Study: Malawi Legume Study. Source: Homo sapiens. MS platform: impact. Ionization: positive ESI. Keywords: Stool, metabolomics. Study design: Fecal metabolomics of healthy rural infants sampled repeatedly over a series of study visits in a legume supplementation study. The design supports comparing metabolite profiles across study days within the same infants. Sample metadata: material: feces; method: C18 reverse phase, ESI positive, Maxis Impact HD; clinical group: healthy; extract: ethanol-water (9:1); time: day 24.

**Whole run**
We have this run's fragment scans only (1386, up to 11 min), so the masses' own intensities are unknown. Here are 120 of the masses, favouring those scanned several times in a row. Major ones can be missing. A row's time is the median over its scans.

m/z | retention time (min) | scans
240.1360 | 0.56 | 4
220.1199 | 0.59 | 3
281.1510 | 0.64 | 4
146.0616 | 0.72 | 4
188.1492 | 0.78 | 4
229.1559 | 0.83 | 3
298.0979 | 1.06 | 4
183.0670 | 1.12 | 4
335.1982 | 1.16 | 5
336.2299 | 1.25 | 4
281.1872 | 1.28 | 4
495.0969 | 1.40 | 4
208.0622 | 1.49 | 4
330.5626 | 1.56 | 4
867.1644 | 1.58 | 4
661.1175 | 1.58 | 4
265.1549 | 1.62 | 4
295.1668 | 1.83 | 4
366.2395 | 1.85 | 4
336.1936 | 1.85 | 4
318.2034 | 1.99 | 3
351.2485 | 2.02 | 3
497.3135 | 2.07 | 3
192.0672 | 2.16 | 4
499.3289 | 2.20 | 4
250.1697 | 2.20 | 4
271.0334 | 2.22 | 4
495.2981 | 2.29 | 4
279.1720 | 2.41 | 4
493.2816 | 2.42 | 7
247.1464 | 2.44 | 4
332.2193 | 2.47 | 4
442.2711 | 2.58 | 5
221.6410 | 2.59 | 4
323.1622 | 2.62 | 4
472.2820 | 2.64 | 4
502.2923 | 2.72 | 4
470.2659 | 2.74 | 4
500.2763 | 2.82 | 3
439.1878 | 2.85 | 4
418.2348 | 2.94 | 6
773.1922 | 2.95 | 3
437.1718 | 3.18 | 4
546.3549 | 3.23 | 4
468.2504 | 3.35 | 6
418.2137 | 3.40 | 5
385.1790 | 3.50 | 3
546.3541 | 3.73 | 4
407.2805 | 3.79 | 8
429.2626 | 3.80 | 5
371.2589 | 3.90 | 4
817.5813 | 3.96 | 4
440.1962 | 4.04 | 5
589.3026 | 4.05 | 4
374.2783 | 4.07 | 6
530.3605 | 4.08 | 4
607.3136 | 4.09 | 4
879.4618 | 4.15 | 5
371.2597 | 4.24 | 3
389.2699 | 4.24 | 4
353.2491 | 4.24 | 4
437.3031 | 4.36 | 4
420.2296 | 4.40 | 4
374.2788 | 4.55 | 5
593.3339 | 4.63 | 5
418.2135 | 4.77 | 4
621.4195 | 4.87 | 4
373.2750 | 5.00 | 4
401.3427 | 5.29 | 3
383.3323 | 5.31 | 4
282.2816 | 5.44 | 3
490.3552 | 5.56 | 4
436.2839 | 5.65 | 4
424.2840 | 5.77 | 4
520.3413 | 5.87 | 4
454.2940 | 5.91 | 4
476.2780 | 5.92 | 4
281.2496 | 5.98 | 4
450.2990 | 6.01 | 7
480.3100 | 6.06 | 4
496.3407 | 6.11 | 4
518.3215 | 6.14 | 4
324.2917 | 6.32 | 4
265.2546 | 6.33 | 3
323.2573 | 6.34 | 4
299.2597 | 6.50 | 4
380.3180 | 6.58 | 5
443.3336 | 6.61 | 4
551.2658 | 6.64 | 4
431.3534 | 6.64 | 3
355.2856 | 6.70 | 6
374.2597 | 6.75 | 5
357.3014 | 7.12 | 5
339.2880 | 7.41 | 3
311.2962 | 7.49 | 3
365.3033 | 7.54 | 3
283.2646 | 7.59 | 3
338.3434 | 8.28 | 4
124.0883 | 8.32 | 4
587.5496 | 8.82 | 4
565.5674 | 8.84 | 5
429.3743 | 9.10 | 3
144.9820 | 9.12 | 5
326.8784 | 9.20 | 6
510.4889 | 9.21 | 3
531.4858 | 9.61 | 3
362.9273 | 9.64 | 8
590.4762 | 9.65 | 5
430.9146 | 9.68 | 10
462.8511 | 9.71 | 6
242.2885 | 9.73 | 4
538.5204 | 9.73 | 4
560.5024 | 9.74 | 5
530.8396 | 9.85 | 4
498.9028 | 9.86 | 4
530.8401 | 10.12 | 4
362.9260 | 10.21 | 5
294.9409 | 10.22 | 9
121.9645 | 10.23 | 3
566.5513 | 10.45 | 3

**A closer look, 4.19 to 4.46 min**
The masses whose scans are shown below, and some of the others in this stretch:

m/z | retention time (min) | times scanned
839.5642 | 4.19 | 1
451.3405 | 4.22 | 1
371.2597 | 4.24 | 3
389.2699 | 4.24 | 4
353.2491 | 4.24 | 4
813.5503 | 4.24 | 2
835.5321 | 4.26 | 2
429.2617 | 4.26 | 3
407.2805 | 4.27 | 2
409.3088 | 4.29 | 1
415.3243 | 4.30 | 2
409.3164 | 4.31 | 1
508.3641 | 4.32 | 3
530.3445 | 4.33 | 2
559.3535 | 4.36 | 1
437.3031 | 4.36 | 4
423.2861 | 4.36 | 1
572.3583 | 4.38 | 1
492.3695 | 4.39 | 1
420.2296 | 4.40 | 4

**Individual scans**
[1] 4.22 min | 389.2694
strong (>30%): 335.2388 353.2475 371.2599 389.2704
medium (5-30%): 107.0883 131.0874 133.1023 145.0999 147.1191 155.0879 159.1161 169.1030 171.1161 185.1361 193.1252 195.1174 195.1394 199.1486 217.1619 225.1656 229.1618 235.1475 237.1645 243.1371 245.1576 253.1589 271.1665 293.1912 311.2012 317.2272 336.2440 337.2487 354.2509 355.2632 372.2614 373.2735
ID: Ion formula C24H37O4+; adduct and structure open. May be an in-source fragment.
Annotated peaks: 389.2704 = C24H37O4+ (precursor); 371.2599 = C24H35O3+ loss of H2O; 353.2475 = C24H33O2+ loss of 2 H2O; 335.2388 = C24H31O+ loss of 3 H2O; 317.2272 = C24H29+; 311.2012 = C21H27O2+; 293.1912 = C21H25O+; 245.1576 = C16H21O2+ loss of C8H16O2; 243.1371 = C16H19O2+ loss of C8H18O2; 229.1618 = C16H21O+ loss of C8H16O3; 225.1656 = C17H21+ loss of C7H16O4; 217.1619 = C15H21O+ loss of C9H16O3; 199.1486 = C15H19+ loss of C9H18O4; 195.1394 = C12H19O2+ loss of C12H18O2; 195.1174 = C15H15+; 193.1252 = C12H17O2+ loss of C12H20O2; 171.1161 = C13H15+; 169.1030 = C13H13+; 159.1161 = C12H15+; 155.0879 = C12H11+; 147.1191 = C11H15+; 133.1023 = C10H13+; 131.0874 = C10H11+

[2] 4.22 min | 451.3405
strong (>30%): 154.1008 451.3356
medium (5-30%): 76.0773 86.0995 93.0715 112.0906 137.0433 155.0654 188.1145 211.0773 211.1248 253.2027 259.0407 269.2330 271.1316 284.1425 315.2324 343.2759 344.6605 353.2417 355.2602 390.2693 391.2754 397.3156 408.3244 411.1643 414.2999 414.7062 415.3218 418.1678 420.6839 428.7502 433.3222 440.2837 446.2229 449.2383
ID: Tentative composition C27H47O5+. A better scan would help confirm this.

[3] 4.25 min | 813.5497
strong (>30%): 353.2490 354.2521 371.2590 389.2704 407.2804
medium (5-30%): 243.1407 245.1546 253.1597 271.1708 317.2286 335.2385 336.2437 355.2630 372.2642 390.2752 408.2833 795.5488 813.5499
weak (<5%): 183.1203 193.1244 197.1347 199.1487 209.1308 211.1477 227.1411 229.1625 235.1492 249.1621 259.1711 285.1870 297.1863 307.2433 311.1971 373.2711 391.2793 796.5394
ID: Ion formula C48H77O10+; adduct and structure open.
Annotated peaks: 813.5499 = C48H77O10+ (precursor); 795.5488 = C48H75O9+ loss of H2O; 389.2704 = C24H37O4+; 371.2590 = C24H35O3+; 355.2630 = C24H35O2+; 353.2490 = C24H33O2+; 335.2385 = C24H31O+; 317.2286 = C24H29+; 297.1863 = C20H25O2+; 271.1708 = C18H23O2+; 253.1597 = C18H21O+; 245.1546 = C16H21O2+; 243.1407 = C16H19O2+; 235.1492 = C18H19+

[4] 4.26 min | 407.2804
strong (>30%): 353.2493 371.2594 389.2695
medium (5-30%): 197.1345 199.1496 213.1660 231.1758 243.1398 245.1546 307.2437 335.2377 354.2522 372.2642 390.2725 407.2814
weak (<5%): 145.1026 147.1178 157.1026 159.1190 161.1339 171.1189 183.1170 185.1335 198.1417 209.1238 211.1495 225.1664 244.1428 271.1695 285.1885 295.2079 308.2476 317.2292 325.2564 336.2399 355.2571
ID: Tentative: 3-alpha-7-beta-12-keto (C24H38O5, [M+H]+), CC(CCC(=O)O)C1CCC2C3C(O)CC4CC(O)CCC4(C)C3CC(=O)C12C, or a close isomer.
Annotated peaks: 407.2814 = C24H39O5+ (precursor); 389.2695 = C24H37O4+ loss of H2O; 371.2594 = C24H35O3+ loss of 2 H2O; 353.2493 = C24H33O2+ loss of 3 H2O; 335.2377 = C24H31O+; 325.2564 = C23H33O+; 317.2292 = C24H29+; 307.2437 = C23H31+; 295.2079 = C21H27O+; 245.1546 = C16H21O2+ loss of C8H18O3; 231.1758 = C16H23O+ loss of C8H16O4; 213.1660 = C16H21+ loss of C8H18O5; 211.1495 = C16H19+; 199.1496 = C15H19+; 197.1345 = C15H17+; 185.1335 = C14H17+; 183.1170 = C14H15+; 171.1189 = C13H15+; 161.1339 = C12H17+; 159.1190 = C12H15+; 157.1026 = C12H13+; 147.1178 = C11H15+; 145.1026 = C11H13+

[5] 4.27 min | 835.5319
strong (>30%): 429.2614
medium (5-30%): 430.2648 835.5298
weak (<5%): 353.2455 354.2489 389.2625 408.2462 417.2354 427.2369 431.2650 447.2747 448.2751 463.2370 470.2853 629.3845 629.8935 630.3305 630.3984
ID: Elutes with scan 4, and the two masses fit one molecule, C24H38O5, as [M+H]+ there and [2M+Na]+ here. So this ion is probably C48H76NaO10+.
Annotated peaks: 835.5298 = C48H76NaO10+ (precursor); 629.3845 = C38H54NaO6+

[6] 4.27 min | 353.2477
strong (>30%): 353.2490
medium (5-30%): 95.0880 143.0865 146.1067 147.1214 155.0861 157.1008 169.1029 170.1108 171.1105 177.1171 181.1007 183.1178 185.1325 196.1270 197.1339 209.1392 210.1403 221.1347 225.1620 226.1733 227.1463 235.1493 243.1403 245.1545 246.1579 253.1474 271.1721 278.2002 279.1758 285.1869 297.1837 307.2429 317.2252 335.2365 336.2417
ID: Tentative composition C24H33O2+. May be an in-source fragment.
Annotated peaks: 353.2490 = C24H33O2+ (precursor); 335.2365 = C24H31O+ loss of H2O; 317.2252 = C24H29+ loss of 2 H2O; 307.2429 = C23H31+ loss of CH2O2; 297.1837 = C20H25O2+ loss of C4H8; 285.1869 = C19H25O2+ loss of C5H8; 279.1758 = C20H23O+ loss of C4H10O; 271.1721 = C18H23O2+ loss of C6H10; 245.1545 = C16H21O2+ loss of C8H12; 243.1403 = C16H19O2+ loss of C8H14; 235.1493 = C18H19+ loss of C6H14O2; 227.1463 = C16H19O+ loss of C8H14O; 221.1347 = C17H17+ loss of C7H16O2; 197.1339 = C15H17+ loss of C9H16O2; 185.1325 = C14H17+ loss of C10H16O2; 183.1178 = C14H15+ loss of C10H18O2; 181.1007 = C14H13+ loss of C10H20O2; 169.1029 = C13H13+ loss of C11H20O2; 157.1008 = C12H13+ loss of C12H20O2; 155.0861 = C12H11+ loss of C12H22O2; 143.0865 = C11H11+; 95.0880 = C7H11+

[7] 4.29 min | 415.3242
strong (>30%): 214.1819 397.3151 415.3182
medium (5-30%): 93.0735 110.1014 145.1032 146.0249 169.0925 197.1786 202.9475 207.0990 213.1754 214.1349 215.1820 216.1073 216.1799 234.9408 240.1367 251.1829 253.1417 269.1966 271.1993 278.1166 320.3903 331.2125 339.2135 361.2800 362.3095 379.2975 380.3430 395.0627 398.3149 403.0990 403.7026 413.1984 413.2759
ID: Tentative composition C27H43O3+.

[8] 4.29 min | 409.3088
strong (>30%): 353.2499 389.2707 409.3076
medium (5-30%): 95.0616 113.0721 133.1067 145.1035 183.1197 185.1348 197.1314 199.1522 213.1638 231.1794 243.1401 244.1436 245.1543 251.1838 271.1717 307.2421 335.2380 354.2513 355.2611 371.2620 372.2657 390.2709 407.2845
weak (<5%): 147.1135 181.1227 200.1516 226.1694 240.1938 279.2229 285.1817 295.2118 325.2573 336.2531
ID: Neutral losses: C4H8 to 353.2499. By mass alone: 113.0721 C5H9N2O+, 95.0616 C5H7N2+.

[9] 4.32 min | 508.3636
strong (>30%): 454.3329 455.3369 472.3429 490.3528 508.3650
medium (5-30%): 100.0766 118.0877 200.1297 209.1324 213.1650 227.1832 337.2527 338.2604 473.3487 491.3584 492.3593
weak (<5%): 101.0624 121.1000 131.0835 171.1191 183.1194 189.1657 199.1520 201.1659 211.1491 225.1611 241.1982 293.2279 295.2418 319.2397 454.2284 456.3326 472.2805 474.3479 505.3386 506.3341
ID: [M+H]+ of C29H49NO6; a weak lead is Val-CA, CC(C)C(NC(=O)CCC(C)C1CCC2C3C(O)CC4CC(O)CCC4(C)C3CC(O)C12C)C(=O)O or something close to it.
Annotated peaks: 508.3650 = C29H50NO6+ (precursor); 490.3528 = C29H48NO5+ loss of H2O; 472.3429 = C29H46NO4+ loss of 2 H2O; 454.3329 = C29H44NO3+ loss of 3 H2O; 227.1832 = C17H23+; 213.1650 = C16H21+; 209.1324 = C16H17+; 200.1297 = C10H18NO3+; 171.1191 = C13H15+; 118.0877 = C5H12NO2+; 100.0766 = C5H10NO+

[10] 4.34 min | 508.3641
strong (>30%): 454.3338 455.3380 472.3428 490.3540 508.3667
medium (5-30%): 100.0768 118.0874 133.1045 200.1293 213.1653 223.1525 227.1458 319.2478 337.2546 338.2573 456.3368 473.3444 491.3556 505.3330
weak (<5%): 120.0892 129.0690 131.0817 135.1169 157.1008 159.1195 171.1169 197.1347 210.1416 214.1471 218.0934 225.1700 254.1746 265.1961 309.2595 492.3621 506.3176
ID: [M+H]+ of C29H49NO6; a weak lead is Val-CA, CC(C)C(NC(=O)CCC(C)C1CCC2C3C(O)CC4CC(O)CCC4(C)C3CC(O)C12C)C(=O)O or something close to it.
Annotated peaks: 508.3667 = C29H50NO6+ (precursor); 490.3540 = C29H48NO5+ loss of H2O; 472.3428 = C29H46NO4+ loss of 2 H2O; 454.3338 = C29H44NO3+ loss of 3 H2O; 319.2478 = C17H35O5+ loss of C12H15NO; 265.1961 = C20H25+; 254.1746 = C14H24NO3+; 227.1458 = C16H19O+; 213.1653 = C16H21+; 200.1293 = C10H18NO3+; 197.1347 = C15H17+; 159.1195 = C12H15+; 157.1008 = C12H13+; 135.1169 = C10H15+; 118.0874 = C5H12NO2+; 100.0768 = C5H10NO+

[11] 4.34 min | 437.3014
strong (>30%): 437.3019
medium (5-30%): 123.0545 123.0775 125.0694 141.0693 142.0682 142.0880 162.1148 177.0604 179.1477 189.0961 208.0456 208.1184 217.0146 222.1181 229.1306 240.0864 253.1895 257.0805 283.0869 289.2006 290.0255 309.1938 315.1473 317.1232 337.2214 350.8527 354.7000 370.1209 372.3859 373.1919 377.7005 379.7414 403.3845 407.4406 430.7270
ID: Tentative composition C27H42NaO3+. This ion alone may not settle the call. Much of the strong signal is not assigned to this ion.

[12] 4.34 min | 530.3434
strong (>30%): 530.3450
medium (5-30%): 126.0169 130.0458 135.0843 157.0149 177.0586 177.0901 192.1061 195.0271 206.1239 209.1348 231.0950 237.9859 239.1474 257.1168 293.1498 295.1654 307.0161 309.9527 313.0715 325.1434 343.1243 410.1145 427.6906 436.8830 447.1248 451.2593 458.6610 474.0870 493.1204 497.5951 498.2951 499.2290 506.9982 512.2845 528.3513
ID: Elutes with scan 9, and the two masses fit one molecule, C29H49NO6, as [M+H]+ there and [M+Na]+ here. So this ion is probably C29H49NNaO6+.

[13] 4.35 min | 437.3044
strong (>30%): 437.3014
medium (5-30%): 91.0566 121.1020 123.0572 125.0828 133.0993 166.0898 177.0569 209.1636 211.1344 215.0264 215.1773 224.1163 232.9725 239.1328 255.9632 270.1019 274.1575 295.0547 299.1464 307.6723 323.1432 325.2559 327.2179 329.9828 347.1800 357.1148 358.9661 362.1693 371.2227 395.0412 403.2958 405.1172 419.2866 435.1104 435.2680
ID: Ion formula C27H42NaO3+; adduct and structure open. This ion alone may not settle the call.

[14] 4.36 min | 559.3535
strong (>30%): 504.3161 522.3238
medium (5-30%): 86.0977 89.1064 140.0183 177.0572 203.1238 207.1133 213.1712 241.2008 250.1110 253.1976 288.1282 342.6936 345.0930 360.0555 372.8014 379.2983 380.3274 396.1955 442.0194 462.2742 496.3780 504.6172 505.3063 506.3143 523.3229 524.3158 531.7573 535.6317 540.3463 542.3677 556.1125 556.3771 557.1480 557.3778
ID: Neutral losses: H2O + NH3 to 524.3158. By mass alone: 89.1064 C4H13N2+, 86.0977 C5H12N+.

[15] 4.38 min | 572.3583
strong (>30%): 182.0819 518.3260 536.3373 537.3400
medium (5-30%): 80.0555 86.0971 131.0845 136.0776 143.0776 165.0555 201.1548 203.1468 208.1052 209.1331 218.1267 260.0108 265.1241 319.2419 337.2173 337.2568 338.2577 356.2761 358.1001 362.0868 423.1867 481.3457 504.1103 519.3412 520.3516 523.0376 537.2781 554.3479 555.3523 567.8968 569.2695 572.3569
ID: [M+H]+ of C33H49NO7; probably Tyr-CA, CC(CCC(=O)NC(Cc1ccc(O)cc1)C(=O)O)C1CCC2C3C(O)CC4CC(O)CCC4(C)C3CC(O)C12C or a near isomer.
Annotated peaks: 572.3569 = C33H50NO7+ (precursor); 554.3479 = C33H48NO6+ loss of H2O; 536.3373 = C33H46NO5+ loss of 2 H2O; 518.3260 = C33H44NO4+ loss of 3 H2O; 338.2577 = C16H36NO6+; 337.2173 = C23H29O2+; 319.2419 = C24H31+; 265.1241 = C18H17O2+; 209.1331 = C16H17+; 182.0819 = C9H12NO3+; 165.0555 = C9H9O3+; 136.0776 = C8H10NO+; 131.0845 = C10H11+; 86.0971 = C5H12N+
Chance of each structure for C33H49NO7 [M+H]+: Tyr-CA, CC(CCC(=O)NC(Cc1ccc(O)cc1)C(=O)O)C1CCC2C3C(O)CC4CC(O)CCC4(C)C3CC(O)C12C: 19%; none of these: 81%

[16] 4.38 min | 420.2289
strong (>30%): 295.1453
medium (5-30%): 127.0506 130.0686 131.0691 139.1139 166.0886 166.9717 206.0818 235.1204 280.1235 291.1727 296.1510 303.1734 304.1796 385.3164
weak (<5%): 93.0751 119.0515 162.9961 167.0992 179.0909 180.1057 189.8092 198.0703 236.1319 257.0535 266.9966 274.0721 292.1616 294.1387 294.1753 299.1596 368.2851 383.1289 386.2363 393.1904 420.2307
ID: Tentative composition C25H30N3O3+. A better scan would help confirm this.
Annotated peaks: 420.2307 = C25H30N3O3+ (precursor); 295.1453 = C18H19N2O2+ loss of C7H11NO; 206.0818 = C11H12NO3+; 166.0886 = C9H12NO2+; 139.1139 = C9H15O+; 127.0506 = C5H7N2O2+; 119.0515 = C8H7O+

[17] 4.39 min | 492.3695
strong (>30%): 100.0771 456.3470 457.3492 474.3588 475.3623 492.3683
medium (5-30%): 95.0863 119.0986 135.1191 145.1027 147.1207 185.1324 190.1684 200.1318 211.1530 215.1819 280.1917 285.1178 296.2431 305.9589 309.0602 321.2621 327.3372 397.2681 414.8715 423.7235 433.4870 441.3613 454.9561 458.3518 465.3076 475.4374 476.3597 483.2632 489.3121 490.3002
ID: Ion C29H50NO5+, likely [M+H]+ of C29H49NO5; structure open.
Annotated peaks: 492.3683 = C29H50NO5+ (precursor); 474.3588 = C29H48NO4+ loss of H2O; 456.3470 = C29H46NO3+ loss of 2 H2O; 321.2621 = C17H37O5+ loss of C12H13N; 280.1917 = C16H26NO3+; 215.1819 = C16H23+; 185.1324 = C14H17+; 145.1027 = C11H13+; 135.1191 = C10H15+; 100.0771 = C5H10NO+; 95.0863 = C7H11+
Chance of each structure for C29H49NO5 [M+H]+: COC(=O)C(C)CNC(=O)CCC(C)C1CCC2C3C(O)CC4CC(O)CCC4(C)C3CCC12C: 9%; CC(CCC(=O)NCCCCC(=O)O)C1CCC2C3CC(O)C4CC(O)CCC4(C)C3CCC12C (in silico): 5%; CCC(NC(=O)CCC(C)C1CCC2C3C(O)CC4CC(O)CCC4(C)C3CCC12C)C(=O)OC: 4%; CC(CCC(=O)NCCCCC(=O)O)C1CCC2C3CCC4CC(O)CCC4(C)C3CC(O)C12C (in silico): 3%; none of these: 79%

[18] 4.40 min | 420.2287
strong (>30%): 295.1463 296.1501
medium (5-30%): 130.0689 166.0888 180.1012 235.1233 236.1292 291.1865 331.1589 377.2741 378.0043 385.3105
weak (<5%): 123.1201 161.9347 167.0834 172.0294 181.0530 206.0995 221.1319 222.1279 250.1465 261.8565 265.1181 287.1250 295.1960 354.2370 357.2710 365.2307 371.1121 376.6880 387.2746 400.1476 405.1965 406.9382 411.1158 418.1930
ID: Ion C25H30N3O3+, likely [M+H]+ of C25H29N3O3; structure open. A better scan would help confirm this.
Annotated peaks: 291.1865 = C20H23N2+ loss of C5H7NO3; 250.1465 = C14H20NO3+ loss of C11H10N2; 236.1292 = C13H18NO3+ loss of C12H12N2; 235.1233 = C16H15N2+ loss of C9H15NO3; 222.1279 = C16H16N+ loss of C9H14N2O3; 180.1012 = C10H14NO2+; 166.0888 = C9H12NO2+

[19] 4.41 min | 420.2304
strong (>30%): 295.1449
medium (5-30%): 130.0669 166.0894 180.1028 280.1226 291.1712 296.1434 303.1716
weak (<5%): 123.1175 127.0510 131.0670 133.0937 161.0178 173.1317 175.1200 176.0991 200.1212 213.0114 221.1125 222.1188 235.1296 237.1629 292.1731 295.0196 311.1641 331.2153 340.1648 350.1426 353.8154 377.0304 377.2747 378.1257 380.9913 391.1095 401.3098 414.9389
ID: Tentative composition C25H30N3O3+.
Annotated peaks: 303.1716 = C17H23N2O3+ loss of C8H7N; 295.1449 = C18H19N2O2+ loss of C7H11NO; 291.1712 = C16H23N2O3+ loss of C9H7N; 180.1028 = C10H14NO2+; 130.0669 = C9H8N+; 127.0510 = C5H7N2O2+

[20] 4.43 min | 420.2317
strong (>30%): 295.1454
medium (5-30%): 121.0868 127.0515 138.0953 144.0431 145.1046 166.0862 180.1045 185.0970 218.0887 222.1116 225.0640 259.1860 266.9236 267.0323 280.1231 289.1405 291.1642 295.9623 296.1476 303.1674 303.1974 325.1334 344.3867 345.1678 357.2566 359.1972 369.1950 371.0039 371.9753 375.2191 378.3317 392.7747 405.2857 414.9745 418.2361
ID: Tentative composition C25H30N3O3+. A better scan would help confirm this.
Annotated peaks: 325.1334 = C22H17N2O+; 303.1974 = C19H27O3+ loss of C6H3N3; 295.1454 = C18H19N2O2+ loss of C7H11NO; 222.1116 = C12H16NO3+ loss of C13H14N2; 185.0970 = C13H13O+; 180.1045 = C10H14NO2+; 166.0862 = C9H12NO2+; 144.0431 = C4H6N3O3+; 127.0515 = C5H7N2O2+; 121.0868 = C5H13O3+

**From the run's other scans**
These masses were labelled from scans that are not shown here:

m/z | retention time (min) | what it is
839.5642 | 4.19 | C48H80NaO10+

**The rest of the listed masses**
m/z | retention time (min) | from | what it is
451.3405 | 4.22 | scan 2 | tentatively C27H47O5+
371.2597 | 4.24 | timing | probably [M+H-2H2O]+ of the molecule that gives 407.2805 (tentatively 3-alpha-7-beta-12-keto or an isomer)
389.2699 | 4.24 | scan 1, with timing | probably [M+H-H2O]+ of the molecule that gives 407.2805 (tentatively 3-alpha-7-beta-12-keto or an isomer)
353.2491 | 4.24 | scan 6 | tentatively C24H33O2+
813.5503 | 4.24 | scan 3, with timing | probably [2M+H]+ of the molecule that gives 407.2805 (tentatively 3-alpha-7-beta-12-keto or an isomer)
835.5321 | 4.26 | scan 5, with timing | probably [2M+Na]+ of the molecule that gives 407.2805 (tentatively 3-alpha-7-beta-12-keto or an isomer)
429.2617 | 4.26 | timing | probably [M+Na]+ of the molecule that gives 407.2805 (tentatively 3-alpha-7-beta-12-keto or an isomer)
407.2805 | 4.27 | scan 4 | tentatively 3-alpha-7-beta-12-keto or an isomer, C24H38O5 [M+H]+
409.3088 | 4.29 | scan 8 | no label
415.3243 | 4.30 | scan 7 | tentatively C27H43O3+
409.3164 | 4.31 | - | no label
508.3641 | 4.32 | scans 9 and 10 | tentatively Val-CA or an isomer, C29H49NO6 [M+H]+
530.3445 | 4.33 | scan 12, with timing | probably [M+Na]+ of the molecule that gives 508.3641 (tentatively Val-CA or an isomer)
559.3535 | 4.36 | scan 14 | no label
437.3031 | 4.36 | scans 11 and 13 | tentatively C27H42NaO3+ (the spectrum may be mixed)
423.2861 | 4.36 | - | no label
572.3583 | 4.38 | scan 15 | likely Tyr-CA or an isomer, C33H49NO7 [M+H]+
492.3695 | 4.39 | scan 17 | probably C29H49NO5 [M+H]+
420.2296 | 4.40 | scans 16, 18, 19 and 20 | probably C25H29N3O3 [M+H]+

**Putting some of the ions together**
- At 4.27 min, 6 masses probably come from one molecule, tentatively 3-alpha-7-beta-12-keto or an isomer (C24H38O5): 407.2805 [M+H]+, 429.2617 [M+Na]+, 389.2699 [M+H-H2O]+, 371.2597 [M+H-2H2O]+, 813.5503 [2M+H]+ and 835.5321 [2M+Na]+.
- At 4.32 min, 2 masses probably come from one molecule, tentatively Val-CA or an isomer (C29H49NO6): 508.3641 [M+H]+ and 530.3445 [M+Na]+.